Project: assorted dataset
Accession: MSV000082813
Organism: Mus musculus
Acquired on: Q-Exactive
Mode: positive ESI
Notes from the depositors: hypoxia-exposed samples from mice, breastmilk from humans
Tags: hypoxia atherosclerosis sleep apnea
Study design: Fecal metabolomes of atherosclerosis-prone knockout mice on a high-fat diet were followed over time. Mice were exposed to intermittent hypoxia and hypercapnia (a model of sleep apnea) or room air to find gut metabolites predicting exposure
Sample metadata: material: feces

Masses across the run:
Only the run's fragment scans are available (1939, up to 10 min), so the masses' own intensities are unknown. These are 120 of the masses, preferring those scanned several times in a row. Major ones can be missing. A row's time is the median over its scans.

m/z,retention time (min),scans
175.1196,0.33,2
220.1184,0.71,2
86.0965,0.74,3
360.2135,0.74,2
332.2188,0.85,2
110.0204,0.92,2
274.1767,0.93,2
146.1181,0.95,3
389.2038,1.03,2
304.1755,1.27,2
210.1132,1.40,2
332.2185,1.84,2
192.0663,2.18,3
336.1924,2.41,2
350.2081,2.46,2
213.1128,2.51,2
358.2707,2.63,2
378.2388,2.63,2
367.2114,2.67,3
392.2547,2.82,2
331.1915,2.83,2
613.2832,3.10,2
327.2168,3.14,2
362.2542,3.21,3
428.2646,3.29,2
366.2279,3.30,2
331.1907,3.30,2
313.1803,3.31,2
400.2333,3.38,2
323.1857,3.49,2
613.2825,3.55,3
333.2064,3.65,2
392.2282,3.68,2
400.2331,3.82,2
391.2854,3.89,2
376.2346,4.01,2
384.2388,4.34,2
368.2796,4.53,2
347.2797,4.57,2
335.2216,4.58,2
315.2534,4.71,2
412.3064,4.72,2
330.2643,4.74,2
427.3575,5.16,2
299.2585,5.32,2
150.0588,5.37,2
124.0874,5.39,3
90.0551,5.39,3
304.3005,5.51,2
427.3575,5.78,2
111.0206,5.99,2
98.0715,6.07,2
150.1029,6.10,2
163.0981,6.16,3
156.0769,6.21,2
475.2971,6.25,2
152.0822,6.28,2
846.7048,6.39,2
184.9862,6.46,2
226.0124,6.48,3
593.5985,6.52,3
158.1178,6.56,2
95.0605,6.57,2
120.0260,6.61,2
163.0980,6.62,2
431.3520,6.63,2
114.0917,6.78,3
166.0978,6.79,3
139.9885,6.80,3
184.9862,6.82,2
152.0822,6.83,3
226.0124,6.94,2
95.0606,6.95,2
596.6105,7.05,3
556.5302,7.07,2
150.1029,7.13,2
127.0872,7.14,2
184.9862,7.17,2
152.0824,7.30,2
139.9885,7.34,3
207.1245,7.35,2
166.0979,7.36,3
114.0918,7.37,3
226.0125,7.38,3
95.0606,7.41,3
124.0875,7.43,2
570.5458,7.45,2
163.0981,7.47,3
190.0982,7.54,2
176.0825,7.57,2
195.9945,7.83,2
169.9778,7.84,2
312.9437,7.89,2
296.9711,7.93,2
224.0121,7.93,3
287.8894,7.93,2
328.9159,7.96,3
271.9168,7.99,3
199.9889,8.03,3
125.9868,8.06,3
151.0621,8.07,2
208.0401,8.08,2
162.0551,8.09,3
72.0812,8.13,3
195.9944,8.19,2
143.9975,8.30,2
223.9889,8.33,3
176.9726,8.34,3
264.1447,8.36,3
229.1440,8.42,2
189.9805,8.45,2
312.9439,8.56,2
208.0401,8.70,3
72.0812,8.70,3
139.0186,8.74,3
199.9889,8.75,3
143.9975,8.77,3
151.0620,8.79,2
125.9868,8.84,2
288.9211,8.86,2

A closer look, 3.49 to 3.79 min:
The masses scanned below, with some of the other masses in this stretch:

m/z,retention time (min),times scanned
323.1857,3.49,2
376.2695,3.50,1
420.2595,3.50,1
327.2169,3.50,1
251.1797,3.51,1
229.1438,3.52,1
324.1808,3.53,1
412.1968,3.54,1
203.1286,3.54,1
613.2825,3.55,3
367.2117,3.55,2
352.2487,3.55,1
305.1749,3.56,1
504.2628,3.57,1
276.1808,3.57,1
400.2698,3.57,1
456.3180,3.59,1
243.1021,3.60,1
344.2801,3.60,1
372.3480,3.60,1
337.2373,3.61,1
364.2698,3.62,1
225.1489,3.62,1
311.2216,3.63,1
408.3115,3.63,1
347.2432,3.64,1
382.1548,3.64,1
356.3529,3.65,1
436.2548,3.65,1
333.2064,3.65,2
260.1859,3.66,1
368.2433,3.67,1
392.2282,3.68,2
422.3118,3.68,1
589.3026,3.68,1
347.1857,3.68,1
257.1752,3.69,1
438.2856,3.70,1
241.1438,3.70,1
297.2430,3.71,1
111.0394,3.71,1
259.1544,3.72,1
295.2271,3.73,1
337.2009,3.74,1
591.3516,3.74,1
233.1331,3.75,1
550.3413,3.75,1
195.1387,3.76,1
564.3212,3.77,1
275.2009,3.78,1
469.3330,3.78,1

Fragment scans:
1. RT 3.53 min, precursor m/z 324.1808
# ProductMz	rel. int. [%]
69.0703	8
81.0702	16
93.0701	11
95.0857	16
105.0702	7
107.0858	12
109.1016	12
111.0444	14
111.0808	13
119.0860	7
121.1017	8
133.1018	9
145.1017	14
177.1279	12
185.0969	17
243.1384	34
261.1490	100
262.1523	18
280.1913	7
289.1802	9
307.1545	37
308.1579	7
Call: Ion C17H26NO5+, likely [M+NH4]+ of C17H22O5; structure open.
Possible structures for C17H22O5 [M+NH4]+ (probability):
Tenulin, CC1CC2OC(=O)C3(C)C2C(OC3(C)O)C2(C)C(=O)C=CC12 40%
not listed 60%
Peak formulas, by exact mass:
69.0703 C5H9+
81.0702 C6H9+
93.0701 C7H9+
95.0857 C7H11+
105.0702 C8H9+
107.0858 C8H11+
109.1016 C8H13+
111.0444 C6H7O2+
111.0808 C7H11O+
119.0860 C9H11+
145.1017 C11H13+
177.1279 C12H17O+
243.1384 C16H19O2+
261.1490 C16H21O3+ loss of CH5NO2
280.1913 C16H26NO3+ loss of CO2
307.1545 C17H23O5+ loss of NH3

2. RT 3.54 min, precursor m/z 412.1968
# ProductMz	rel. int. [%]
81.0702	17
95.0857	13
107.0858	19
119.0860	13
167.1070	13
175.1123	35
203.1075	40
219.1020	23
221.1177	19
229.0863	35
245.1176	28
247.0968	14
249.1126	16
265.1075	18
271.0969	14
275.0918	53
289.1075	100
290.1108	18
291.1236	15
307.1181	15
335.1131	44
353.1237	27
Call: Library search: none. Formula: undetermined. Neutral losses: C3H9N to 353.1237. Fragments with one fitting formula: 119.0860 C9H11+, 107.0858 C8H11+, 95.0857 C7H11+, 81.0702 C6H9+.

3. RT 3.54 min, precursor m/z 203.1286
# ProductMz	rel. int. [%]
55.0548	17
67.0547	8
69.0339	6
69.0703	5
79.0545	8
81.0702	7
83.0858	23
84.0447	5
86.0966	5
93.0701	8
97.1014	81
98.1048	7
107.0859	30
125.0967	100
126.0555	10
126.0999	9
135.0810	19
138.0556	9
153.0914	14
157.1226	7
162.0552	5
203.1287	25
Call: Tentatively COC(=O)CCCCCCCC(=O)O (C10H18O4, [M+H]+).
Possible structures for C10H18O4 [M+H]+ (probability):
COC(=O)CCCCCCCC(=O)O 65%
Sebacic acid, O=C(O)CCCCCCCCC(=O)O 9%
not listed 26%
Peak formulas, by exact mass:
55.0548 C4H7+
67.0547 C5H7+
69.0339 C4H5O+
69.0703 C5H9+
79.0545 C6H7+
81.0702 C6H9+
83.0858 C6H11+
93.0701 C7H9+
97.1014 C7H13+
107.0859 C8H11+
125.0967 C8H13O+ loss of C2H6O3
135.0810 C9H11O+
153.0914 C9H13O2+
157.1226 C9H17O2+ loss of CH2O2
203.1287 C10H19O4+ (precursor)

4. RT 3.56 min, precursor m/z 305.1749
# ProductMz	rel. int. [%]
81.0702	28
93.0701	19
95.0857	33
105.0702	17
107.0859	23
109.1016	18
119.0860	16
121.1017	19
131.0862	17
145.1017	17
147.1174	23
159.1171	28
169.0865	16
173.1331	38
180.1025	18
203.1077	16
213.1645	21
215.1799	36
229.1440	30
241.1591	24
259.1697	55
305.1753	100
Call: Ion formula probably C18H25O4+.
Peak formulas, by exact mass:
81.0702 C6H9+
93.0701 C7H9+
95.0857 C7H11+
105.0702 C8H9+
107.0859 C8H11+
109.1016 C8H13+
119.0860 C9H11+
131.0862 C10H11+
145.1017 C11H13+
147.1174 C11H15+
159.1171 C12H15+
169.0865 C9H13O3+
173.1331 C13H17+
203.1077 C13H15O2+
213.1645 C16H21+ loss of C2H4O4
215.1799 C16H23+ loss of C2H2O4
229.1440 C12H21O4+ loss of C6H4
241.1591 C17H21O+ loss of CH2O2 + H2O
259.1697 C17H23O2+ loss of CH2O2
305.1753 C18H25O4+ (precursor)

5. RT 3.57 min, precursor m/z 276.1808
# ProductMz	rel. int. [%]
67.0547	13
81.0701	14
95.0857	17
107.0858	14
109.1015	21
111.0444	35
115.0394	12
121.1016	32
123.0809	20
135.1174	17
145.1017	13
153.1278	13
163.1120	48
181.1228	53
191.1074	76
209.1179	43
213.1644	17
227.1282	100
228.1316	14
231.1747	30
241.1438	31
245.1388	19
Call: The ion is C13H26NO5+.
Peak formulas, by exact mass:
67.0547 C5H7+
81.0701 C6H9+
95.0857 C7H11+
107.0858 C8H11+
109.1015 C8H13+
111.0444 C6H7O2+
115.0394 C5H7O3+
123.0809 C8H11O+
135.1174 C10H15+
145.1017 C11H13+
153.1278 C10H17O+
163.1120 C11H15O+
181.1228 C11H17O2+
191.1074 C12H15O2+
209.1179 C12H17O3+
227.1282 C12H19O4+
241.1438 C13H21O4+ loss of H2O + NH3
245.1388 C12H21O5+ loss of CH5N

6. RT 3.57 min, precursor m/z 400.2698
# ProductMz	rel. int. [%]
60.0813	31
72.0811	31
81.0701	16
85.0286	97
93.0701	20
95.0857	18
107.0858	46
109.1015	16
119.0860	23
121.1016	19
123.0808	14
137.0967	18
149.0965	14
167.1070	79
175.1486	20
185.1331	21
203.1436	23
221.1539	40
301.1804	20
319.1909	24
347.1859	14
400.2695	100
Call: acylcarnitine; CAR 14:2;O2; C21H37NO6; [M+H]+.
Peak formulas, by exact mass:
60.0813 C3H10N+
72.0811 C4H10N+
81.0701 C6H9+
85.0286 C4H5O2+
93.0701 C7H9+
95.0857 C7H11+
107.0858 C8H11+
109.1015 C8H13+
119.0860 C9H11+
123.0808 C8H11O+
137.0967 C9H13O+
149.0965 C10H13O+
167.1070 C10H15O2+
175.1486 C13H19+
185.1331 C14H17+
203.1436 C14H19O+
221.1539 C14H21O2+
301.1804 C19H25O3+
319.1909 C19H27O4+
400.2695 C21H38NO6+ (precursor)

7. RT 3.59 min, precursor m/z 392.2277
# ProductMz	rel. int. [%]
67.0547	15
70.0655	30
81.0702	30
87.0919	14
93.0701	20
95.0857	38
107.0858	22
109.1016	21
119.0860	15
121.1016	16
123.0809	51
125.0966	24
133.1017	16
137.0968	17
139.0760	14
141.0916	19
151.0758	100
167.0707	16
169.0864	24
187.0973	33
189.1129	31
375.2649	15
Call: Ion formula probably C18H34NO8+. This scan alone may not settle the call.
Peak formulas, by exact mass:
67.0547 C5H7+
81.0702 C6H9+
93.0701 C7H9+
95.0857 C7H11+
107.0858 C8H11+
109.1016 C8H13+
119.0860 C9H11+
123.0809 C8H11O+
125.0966 C8H13O+
137.0968 C9H13O+
139.0760 C8H11O2+
141.0916 C8H13O2+
151.0758 C9H11O2+
167.0707 C9H11O3+
169.0864 C9H13O3+
187.0973 C9H15O4+
189.1129 C9H17O4+

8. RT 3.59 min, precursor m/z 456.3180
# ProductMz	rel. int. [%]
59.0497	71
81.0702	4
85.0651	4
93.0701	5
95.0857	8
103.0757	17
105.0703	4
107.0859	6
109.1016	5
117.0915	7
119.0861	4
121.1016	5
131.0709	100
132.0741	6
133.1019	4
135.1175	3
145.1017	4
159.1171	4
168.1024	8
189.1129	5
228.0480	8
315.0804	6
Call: Ion C21H46NO9+, likely [M+NH4]+ of C21H42O9; structure open.
Possible structures for C21H42O9 [M+NH4]+ (probability):
CC(O)COC(C)COC(C)COC(C)COC(C)COC(C)COC(C)C(=O)O (in silico) 12%
not listed 88%
Peak formulas, by exact mass:
59.0497 C3H7O+
81.0702 C6H9+
85.0651 C5H9O+
93.0701 C7H9+
95.0857 C7H11+
103.0757 C5H11O2+
107.0859 C8H11+
109.1016 C8H13+
117.0915 C6H13O2+
131.0709 C6H11O3+
168.1024 C9H14NO2+
189.1129 C9H17O4+

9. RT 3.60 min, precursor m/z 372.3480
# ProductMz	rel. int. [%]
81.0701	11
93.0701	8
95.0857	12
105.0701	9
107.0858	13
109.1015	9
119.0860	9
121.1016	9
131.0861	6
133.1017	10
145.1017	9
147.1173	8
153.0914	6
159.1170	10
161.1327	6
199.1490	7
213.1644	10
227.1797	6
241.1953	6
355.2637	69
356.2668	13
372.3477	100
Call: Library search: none. Formula: undetermined. Fragments with one fitting formula: 161.1327 C12H17+, 159.1170 C12H15+, 147.1173 C11H15+, 145.1017 C11H13+, 131.0861 C10H11+, 119.0860 C9H11+, 109.1015 C8H13+, 107.0858 C8H11+, 105.0701 C8H9+, 95.0857 C7H11+, 93.0701 C7H9+, 81.0701 C6H9+.

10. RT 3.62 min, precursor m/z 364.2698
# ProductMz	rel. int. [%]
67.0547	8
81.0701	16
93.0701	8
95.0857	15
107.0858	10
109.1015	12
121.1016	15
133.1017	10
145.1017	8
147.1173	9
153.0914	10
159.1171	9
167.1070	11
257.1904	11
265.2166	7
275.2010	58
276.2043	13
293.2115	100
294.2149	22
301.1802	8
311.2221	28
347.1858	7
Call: Ion C18H38NO6+, likely [M+NH4]+ of C18H34O6; structure open. Likely class: Fatty Acyls.
Possible structures for C18H34O6 [M+NH4]+ (probability):
Phloionic acid, O=C(O)CCCCCCCC(O)C(O)CCCCCCCC(=O)O 46%
not listed 54%
Peak formulas, by exact mass:
67.0547 C5H7+
81.0701 C6H9+
93.0701 C7H9+
95.0857 C7H11+
107.0858 C8H11+
109.1015 C8H13+
145.1017 C11H13+
147.1173 C11H15+
153.0914 C9H13O2+
159.1171 C12H15+
167.1070 C10H15O2+
265.2166 C17H29O2+
275.2010 C18H27O2+
293.2115 C18H29O3+
311.2221 C18H31O4+ loss of 2 H2O + NH3

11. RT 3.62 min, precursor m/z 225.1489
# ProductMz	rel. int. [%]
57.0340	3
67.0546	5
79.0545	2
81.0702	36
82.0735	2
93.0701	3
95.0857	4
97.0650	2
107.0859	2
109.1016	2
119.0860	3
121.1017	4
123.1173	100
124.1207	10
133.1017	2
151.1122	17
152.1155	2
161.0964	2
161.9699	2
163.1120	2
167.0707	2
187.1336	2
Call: The ion is C13H21O3+.
Peak formulas, by exact mass:
67.0546 C5H7+
81.0702 C6H9+
123.1173 C9H15+
151.1122 C10H15O+ loss of C3H6O2

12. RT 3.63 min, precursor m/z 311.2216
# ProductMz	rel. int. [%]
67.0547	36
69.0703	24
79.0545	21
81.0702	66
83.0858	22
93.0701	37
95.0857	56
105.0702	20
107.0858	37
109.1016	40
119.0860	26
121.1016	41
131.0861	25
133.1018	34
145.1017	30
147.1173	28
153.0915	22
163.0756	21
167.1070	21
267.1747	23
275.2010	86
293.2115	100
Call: Elutes with scan 10, and together they fit one molecule, C18H34O6, as [M+NH4]+ there and [M+H-2H2O]+ here. So this ion is probably C18H31O4+.
Peak formulas, by exact mass:
67.0547 C5H7+
69.0703 C5H9+
79.0545 C6H7+
81.0702 C6H9+
83.0858 C6H11+
93.0701 C7H9+
95.0857 C7H11+
105.0702 C8H9+
107.0858 C8H11+
109.1016 C8H13+
119.0860 C9H11+
131.0861 C10H11+
145.1017 C11H13+
147.1173 C11H15+
153.0915 C9H13O2+
163.0756 C10H11O2+
167.1070 C10H15O2+
275.2010 C18H27O2+ loss of 2 H2O
293.2115 C18H29O3+ loss of H2O

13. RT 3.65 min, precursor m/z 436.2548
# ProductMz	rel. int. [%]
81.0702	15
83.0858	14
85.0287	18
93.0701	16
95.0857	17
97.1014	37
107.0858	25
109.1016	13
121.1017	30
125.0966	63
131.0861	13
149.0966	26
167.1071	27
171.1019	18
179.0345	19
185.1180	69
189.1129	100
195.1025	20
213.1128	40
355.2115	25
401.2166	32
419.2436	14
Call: Ion C20H38NO9+, likely [M+NH4]+ of C20H34O9; structure open.
Peak formulas, by exact mass:
81.0702 C6H9+
83.0858 C6H11+
85.0287 C4H5O2+
93.0701 C7H9+
95.0857 C7H11+
97.1014 C7H13+
107.0858 C8H11+
109.1016 C8H13+
125.0966 C8H13O+
131.0861 C10H11+
149.0966 C10H13O+
167.1071 C10H15O2+
171.1019 C9H15O3+
179.0345 C9H7O4+
185.1180 C10H17O3+
189.1129 C9H17O4+
195.1025 C11H15O3+
213.1128 C11H17O4+
355.2115 C19H31O6+
401.2166 C20H33O8+ loss of H2O + NH3

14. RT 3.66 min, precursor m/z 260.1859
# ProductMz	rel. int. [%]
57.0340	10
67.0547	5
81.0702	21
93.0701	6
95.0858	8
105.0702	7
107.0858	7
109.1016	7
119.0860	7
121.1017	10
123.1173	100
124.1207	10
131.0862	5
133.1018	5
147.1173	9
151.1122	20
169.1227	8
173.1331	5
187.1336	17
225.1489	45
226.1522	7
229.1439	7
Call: Ion C13H26NO4+, likely [M+NH4]+ of C13H22O4; structure open.
Peak formulas, by exact mass:
57.0340 C3H5O+
67.0547 C5H7+
81.0702 C6H9+
93.0701 C7H9+
95.0858 C7H11+
105.0702 C8H9+
107.0858 C8H11+
109.1016 C8H13+
119.0860 C9H11+
123.1173 C9H15+
131.0862 C10H11+
147.1173 C11H15+
151.1122 C10H15O+
169.1227 C10H17O2+ loss of C3H9NO2
187.1336 C10H19O3+ loss of C3H7NO
225.1489 C13H21O3+ loss of H2O + NH3
229.1439 C12H21O4+ loss of CH5N

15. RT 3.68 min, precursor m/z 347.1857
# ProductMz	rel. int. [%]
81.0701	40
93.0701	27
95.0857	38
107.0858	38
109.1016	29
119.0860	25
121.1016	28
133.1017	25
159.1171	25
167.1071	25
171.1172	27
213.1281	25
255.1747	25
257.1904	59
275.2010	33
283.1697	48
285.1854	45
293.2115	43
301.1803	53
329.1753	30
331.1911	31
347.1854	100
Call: The ion is C20H27O5+.
Peak formulas, by exact mass:
81.0701 C6H9+
93.0701 C7H9+
95.0857 C7H11+
107.0858 C8H11+
109.1016 C8H13+
119.0860 C9H11+
159.1171 C12H15+
167.1071 C10H15O2+
171.1172 C13H15+
213.1281 C15H17O+
255.1747 C18H23O+ loss of C2H4O4
257.1904 C18H25O+ loss of C2H2O4
275.2010 C18H27O2+ loss of C2O3
283.1697 C19H23O2+ loss of CH2O2 + H2O
285.1854 C19H25O2+ loss of CH2O3
301.1803 C19H25O3+ loss of CH2O2
329.1753 C20H25O4+ loss of H2O
347.1854 C20H27O5+ (precursor)

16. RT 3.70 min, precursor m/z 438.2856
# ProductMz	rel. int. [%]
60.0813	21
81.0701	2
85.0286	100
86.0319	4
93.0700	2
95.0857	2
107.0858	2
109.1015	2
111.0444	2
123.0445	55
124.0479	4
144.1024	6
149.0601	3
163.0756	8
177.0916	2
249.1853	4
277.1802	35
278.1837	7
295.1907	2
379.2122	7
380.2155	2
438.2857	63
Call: CAR 17:4;O2, C24H39NO6, [M+H]+; acylcarnitine by its class-specific fragments. Only the carbons, unsaturation and extra oxygens of the chain are known.
Peak formulas, by exact mass:
60.0813 C3H10N+
85.0286 C4H5O2+
123.0445 C7H7O2+
144.1024 C7H14NO2+
163.0756 C10H11O2+
249.1853 C16H25O2+
277.1802 C17H25O3+
379.2122 C21H31O6+ loss of C3H9N
438.2857 C24H40NO6+ (precursor)

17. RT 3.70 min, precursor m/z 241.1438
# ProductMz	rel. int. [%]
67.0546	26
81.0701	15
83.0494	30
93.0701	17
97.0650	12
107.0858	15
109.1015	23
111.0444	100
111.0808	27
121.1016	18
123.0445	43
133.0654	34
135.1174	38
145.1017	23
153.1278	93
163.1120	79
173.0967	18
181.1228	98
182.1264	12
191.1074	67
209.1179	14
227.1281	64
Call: Ion C13H21O4+, likely [M+H]+ of C13H20O4; structure open.
Possible structures for C13H20O4 [M+H]+ (probability):
methyl 7-(3-hydroxy-5-oxocyclopenten-1-yl)heptanoate, COC(=O)CCCCCCC1=CC(O)CC1=O 9%
methyl 7-(2,5-dioxocyclopentyl)heptanoate, COC(=O)CCCCCCC1C(=O)CCC1=O 9%
methyl 7-(2-methyl-5-oxo-2H-furan-4-yl)heptanoate, COC(=O)CCCCCCC1=CC(C)OC1=O 4%
methyl 7-(4-hydroxy-5-oxocyclopenten-1-yl)heptanoate, COC(=O)CCCCCCC1=CCC(O)C1=O 4%
not listed 74%
Peak formulas, by exact mass:
67.0546 C5H7+
81.0701 C6H9+
83.0494 C5H7O+
93.0701 C7H9+
97.0650 C6H9O+
107.0858 C8H11+
109.1015 C8H13+
111.0444 C6H7O2+
111.0808 C7H11O+
123.0445 C7H7O2+
135.1174 C10H15+
145.1017 C11H13+
153.1278 C10H17O+ loss of C3H4O3
163.1120 C11H15O+ loss of C2H6O3
173.0967 C12H13O+
181.1228 C11H17O2+ loss of C2H4O2
191.1074 C12H15O2+
209.1179 C12H17O3+ loss of CH4O
227.1281 C12H19O4+ loss of CH2

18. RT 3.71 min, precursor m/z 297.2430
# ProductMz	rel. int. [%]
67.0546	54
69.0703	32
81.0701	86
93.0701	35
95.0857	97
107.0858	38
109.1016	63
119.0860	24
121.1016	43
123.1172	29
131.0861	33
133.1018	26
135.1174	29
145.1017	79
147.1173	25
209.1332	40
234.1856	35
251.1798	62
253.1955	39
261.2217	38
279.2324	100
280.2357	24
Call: The ion is C18H33O3+.
Peak formulas, by exact mass:
67.0546 C5H7+
69.0703 C5H9+
81.0701 C6H9+
93.0701 C7H9+
95.0857 C7H11+
107.0858 C8H11+
109.1016 C8H13+
119.0860 C9H11+
123.1172 C9H15+
131.0861 C10H11+
135.1174 C10H15+
145.1017 C11H13+
147.1173 C11H15+
261.2217 C18H29O+ loss of 2 H2O
279.2324 C18H31O2+ loss of H2O

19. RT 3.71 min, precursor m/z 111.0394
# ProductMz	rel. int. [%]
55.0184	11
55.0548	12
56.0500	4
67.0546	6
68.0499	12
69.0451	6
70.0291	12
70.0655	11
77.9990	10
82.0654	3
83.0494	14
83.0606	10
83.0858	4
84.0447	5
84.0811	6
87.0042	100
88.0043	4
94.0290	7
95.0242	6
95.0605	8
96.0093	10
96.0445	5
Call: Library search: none. Formula: undetermined.

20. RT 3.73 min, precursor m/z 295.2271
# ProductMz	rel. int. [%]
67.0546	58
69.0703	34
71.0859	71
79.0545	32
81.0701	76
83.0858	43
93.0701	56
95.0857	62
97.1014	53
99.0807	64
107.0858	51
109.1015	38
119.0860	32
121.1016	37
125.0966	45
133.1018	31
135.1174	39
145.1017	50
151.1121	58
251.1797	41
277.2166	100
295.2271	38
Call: The ion is C18H31O3+. Likely class: Fatty Acyls.
Peak formulas, by exact mass:
67.0546 C5H7+
69.0703 C5H9+
71.0859 C5H11+
79.0545 C6H7+
81.0701 C6H9+
83.0858 C6H11+
93.0701 C7H9+
95.0857 C7H11+
97.1014 C7H13+
99.0807 C6H11O+
107.0858 C8H11+
109.1015 C8H13+
119.0860 C9H11+
125.0966 C8H13O+
135.1174 C10H15+
145.1017 C11H13+
151.1121 C10H15O+
277.2166 C18H29O2+ loss of H2O
295.2271 C18H31O3+ (precursor)

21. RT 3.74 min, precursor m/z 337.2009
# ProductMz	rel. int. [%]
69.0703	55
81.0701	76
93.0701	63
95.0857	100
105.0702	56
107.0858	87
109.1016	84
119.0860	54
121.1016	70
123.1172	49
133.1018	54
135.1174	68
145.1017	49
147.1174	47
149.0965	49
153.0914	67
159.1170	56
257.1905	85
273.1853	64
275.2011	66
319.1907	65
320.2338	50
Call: The ion is C19H29O5+.
Peak formulas, by exact mass:
69.0703 C5H9+
81.0701 C6H9+
93.0701 C7H9+
95.0857 C7H11+
105.0702 C8H9+
107.0858 C8H11+
109.1016 C8H13+
119.0860 C9H11+
123.1172 C9H15+
135.1174 C10H15+
145.1017 C11H13+
147.1174 C11H15+
149.0965 C10H13O+
153.0914 C9H13O2+
159.1170 C12H15+
257.1905 C18H25O+ loss of CH4O4
273.1853 C18H25O2+ loss of CH2O2 + H2O
275.2011 C18H27O2+ loss of CH2O3
319.1907 C19H27O4+ loss of H2O

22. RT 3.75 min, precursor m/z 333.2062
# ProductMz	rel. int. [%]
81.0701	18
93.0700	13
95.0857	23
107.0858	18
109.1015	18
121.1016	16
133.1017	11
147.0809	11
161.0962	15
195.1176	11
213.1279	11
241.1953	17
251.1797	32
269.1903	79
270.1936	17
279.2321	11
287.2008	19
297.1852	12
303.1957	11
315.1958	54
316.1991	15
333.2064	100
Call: Ion C20H29O4+, likely [M+H]+ of C20H28O4; structure open.
Peak formulas, by exact mass:
81.0701 C6H9+
93.0700 C7H9+
95.0857 C7H11+
107.0858 C8H11+
109.1015 C8H13+
147.0809 C10H11O+
161.0962 C11H13O+
213.1279 C15H17O+
241.1953 C18H25+ loss of C2H4O4
251.1797 C19H23+
269.1903 C19H25O+ loss of CH2O2 + H2O
287.2008 C19H27O2+ loss of CH2O2
297.1852 C20H25O2+ loss of 2 H2O
303.1957 C19H27O3+ loss of CH2O
315.1958 C20H27O3+ loss of H2O
333.2064 C20H29O4+ (precursor)

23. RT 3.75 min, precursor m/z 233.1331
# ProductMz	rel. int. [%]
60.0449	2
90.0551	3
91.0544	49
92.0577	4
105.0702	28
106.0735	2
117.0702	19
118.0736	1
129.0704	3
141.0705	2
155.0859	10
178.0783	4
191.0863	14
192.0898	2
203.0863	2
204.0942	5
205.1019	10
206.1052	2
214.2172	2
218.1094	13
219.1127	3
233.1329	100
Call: The ion is C18H17+.
Peak formulas, by exact mass:
91.0544 C7H7+
105.0702 C8H9+
117.0702 C9H9+
129.0704 C10H9+
155.0859 C12H11+ loss of C6H6
191.0863 C15H11+ loss of C3H6
203.0863 C16H11+ loss of C2H6
205.1019 C16H13+ loss of C2H4
218.1094 C17H14+•
233.1329 C18H17+ (precursor)

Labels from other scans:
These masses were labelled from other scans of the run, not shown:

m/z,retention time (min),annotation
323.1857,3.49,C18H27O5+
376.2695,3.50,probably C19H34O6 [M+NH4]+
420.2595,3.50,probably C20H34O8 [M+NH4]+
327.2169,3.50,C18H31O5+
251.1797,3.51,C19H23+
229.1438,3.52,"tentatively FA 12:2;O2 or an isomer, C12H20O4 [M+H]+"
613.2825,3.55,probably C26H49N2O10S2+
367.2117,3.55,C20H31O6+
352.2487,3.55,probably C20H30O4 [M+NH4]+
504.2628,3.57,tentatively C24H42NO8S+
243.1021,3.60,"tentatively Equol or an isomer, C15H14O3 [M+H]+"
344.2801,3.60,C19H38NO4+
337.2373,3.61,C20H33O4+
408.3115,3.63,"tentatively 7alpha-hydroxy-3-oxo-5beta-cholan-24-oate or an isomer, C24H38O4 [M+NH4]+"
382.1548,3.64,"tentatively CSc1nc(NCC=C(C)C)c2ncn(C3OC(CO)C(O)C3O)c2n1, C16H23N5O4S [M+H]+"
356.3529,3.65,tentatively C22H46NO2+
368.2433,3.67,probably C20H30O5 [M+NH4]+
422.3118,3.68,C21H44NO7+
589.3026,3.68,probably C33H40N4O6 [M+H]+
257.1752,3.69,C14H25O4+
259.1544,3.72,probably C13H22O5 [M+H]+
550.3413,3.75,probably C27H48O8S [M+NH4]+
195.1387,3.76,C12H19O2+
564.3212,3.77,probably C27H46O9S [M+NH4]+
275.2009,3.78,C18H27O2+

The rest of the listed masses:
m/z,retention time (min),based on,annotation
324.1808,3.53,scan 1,probably C17H22O5 [M+NH4]+
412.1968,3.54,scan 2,unknown
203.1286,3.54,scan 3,"tentatively COC(=O)CCCCCCCC(=O)O, C10H18O4 [M+H]+"
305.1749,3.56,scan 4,tentatively C18H25O4+
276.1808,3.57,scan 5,C13H26NO5+
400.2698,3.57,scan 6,"CAR 14:2;O2, C21H37NO6 [M+H]+"
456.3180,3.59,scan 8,probably C21H42O9 [M+NH4]+
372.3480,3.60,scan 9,unknown
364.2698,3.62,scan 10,probably C18H34O6 [M+NH4]+
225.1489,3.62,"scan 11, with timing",probably [M+H-H2O]+ of the molecule that gives 260.1859 (C13H22O4)
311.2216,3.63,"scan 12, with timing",probably [M+H-2H2O]+ of the molecule that gives 364.2698 (C18H34O6)
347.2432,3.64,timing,probably [M+H]+ of the molecule that gives 364.2698 (C18H34O6)
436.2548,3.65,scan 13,probably C20H34O9 [M+NH4]+
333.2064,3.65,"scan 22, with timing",probably [M+H-H2O]+ of the molecule that gives 368.2433 (C20H30O5)
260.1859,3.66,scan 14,probably C13H22O4 [M+NH4]+
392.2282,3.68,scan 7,tentatively C18H34NO8+
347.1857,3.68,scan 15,C20H27O5+
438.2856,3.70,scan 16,"CAR 17:4;O2, C24H39NO6 [M+H]+"
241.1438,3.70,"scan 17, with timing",probably [M+H-H2O]+ of the molecule that gives 259.1544 (C13H22O5)
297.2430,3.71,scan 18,C18H33O3+
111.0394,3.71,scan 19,unknown
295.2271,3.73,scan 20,C18H31O3+
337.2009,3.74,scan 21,C19H29O5+
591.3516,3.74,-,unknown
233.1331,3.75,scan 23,C18H17+
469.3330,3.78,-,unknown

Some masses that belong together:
- At 3.62 min, 3 masses probably come from one molecule, C18H34O6: 364.2698 [M+NH4]+, 347.2432 [M+H]+ and 311.2216 [M+H-2H2O]+.
- At 3.66 min, 2 masses probably come from one molecule, C13H22O4: 260.1859 [M+NH4]+ and 225.1489 [M+H-H2O]+.
- At 3.67 min, 2 masses probably come from one molecule, C20H30O5: 368.2433 [M+NH4]+ and 333.2064 [M+H-H2O]+.
- At 3.72 min, 2 masses probably come from one molecule, C13H22O5: 259.1544 [M+H]+ and 241.1438 [M+H-H2O]+.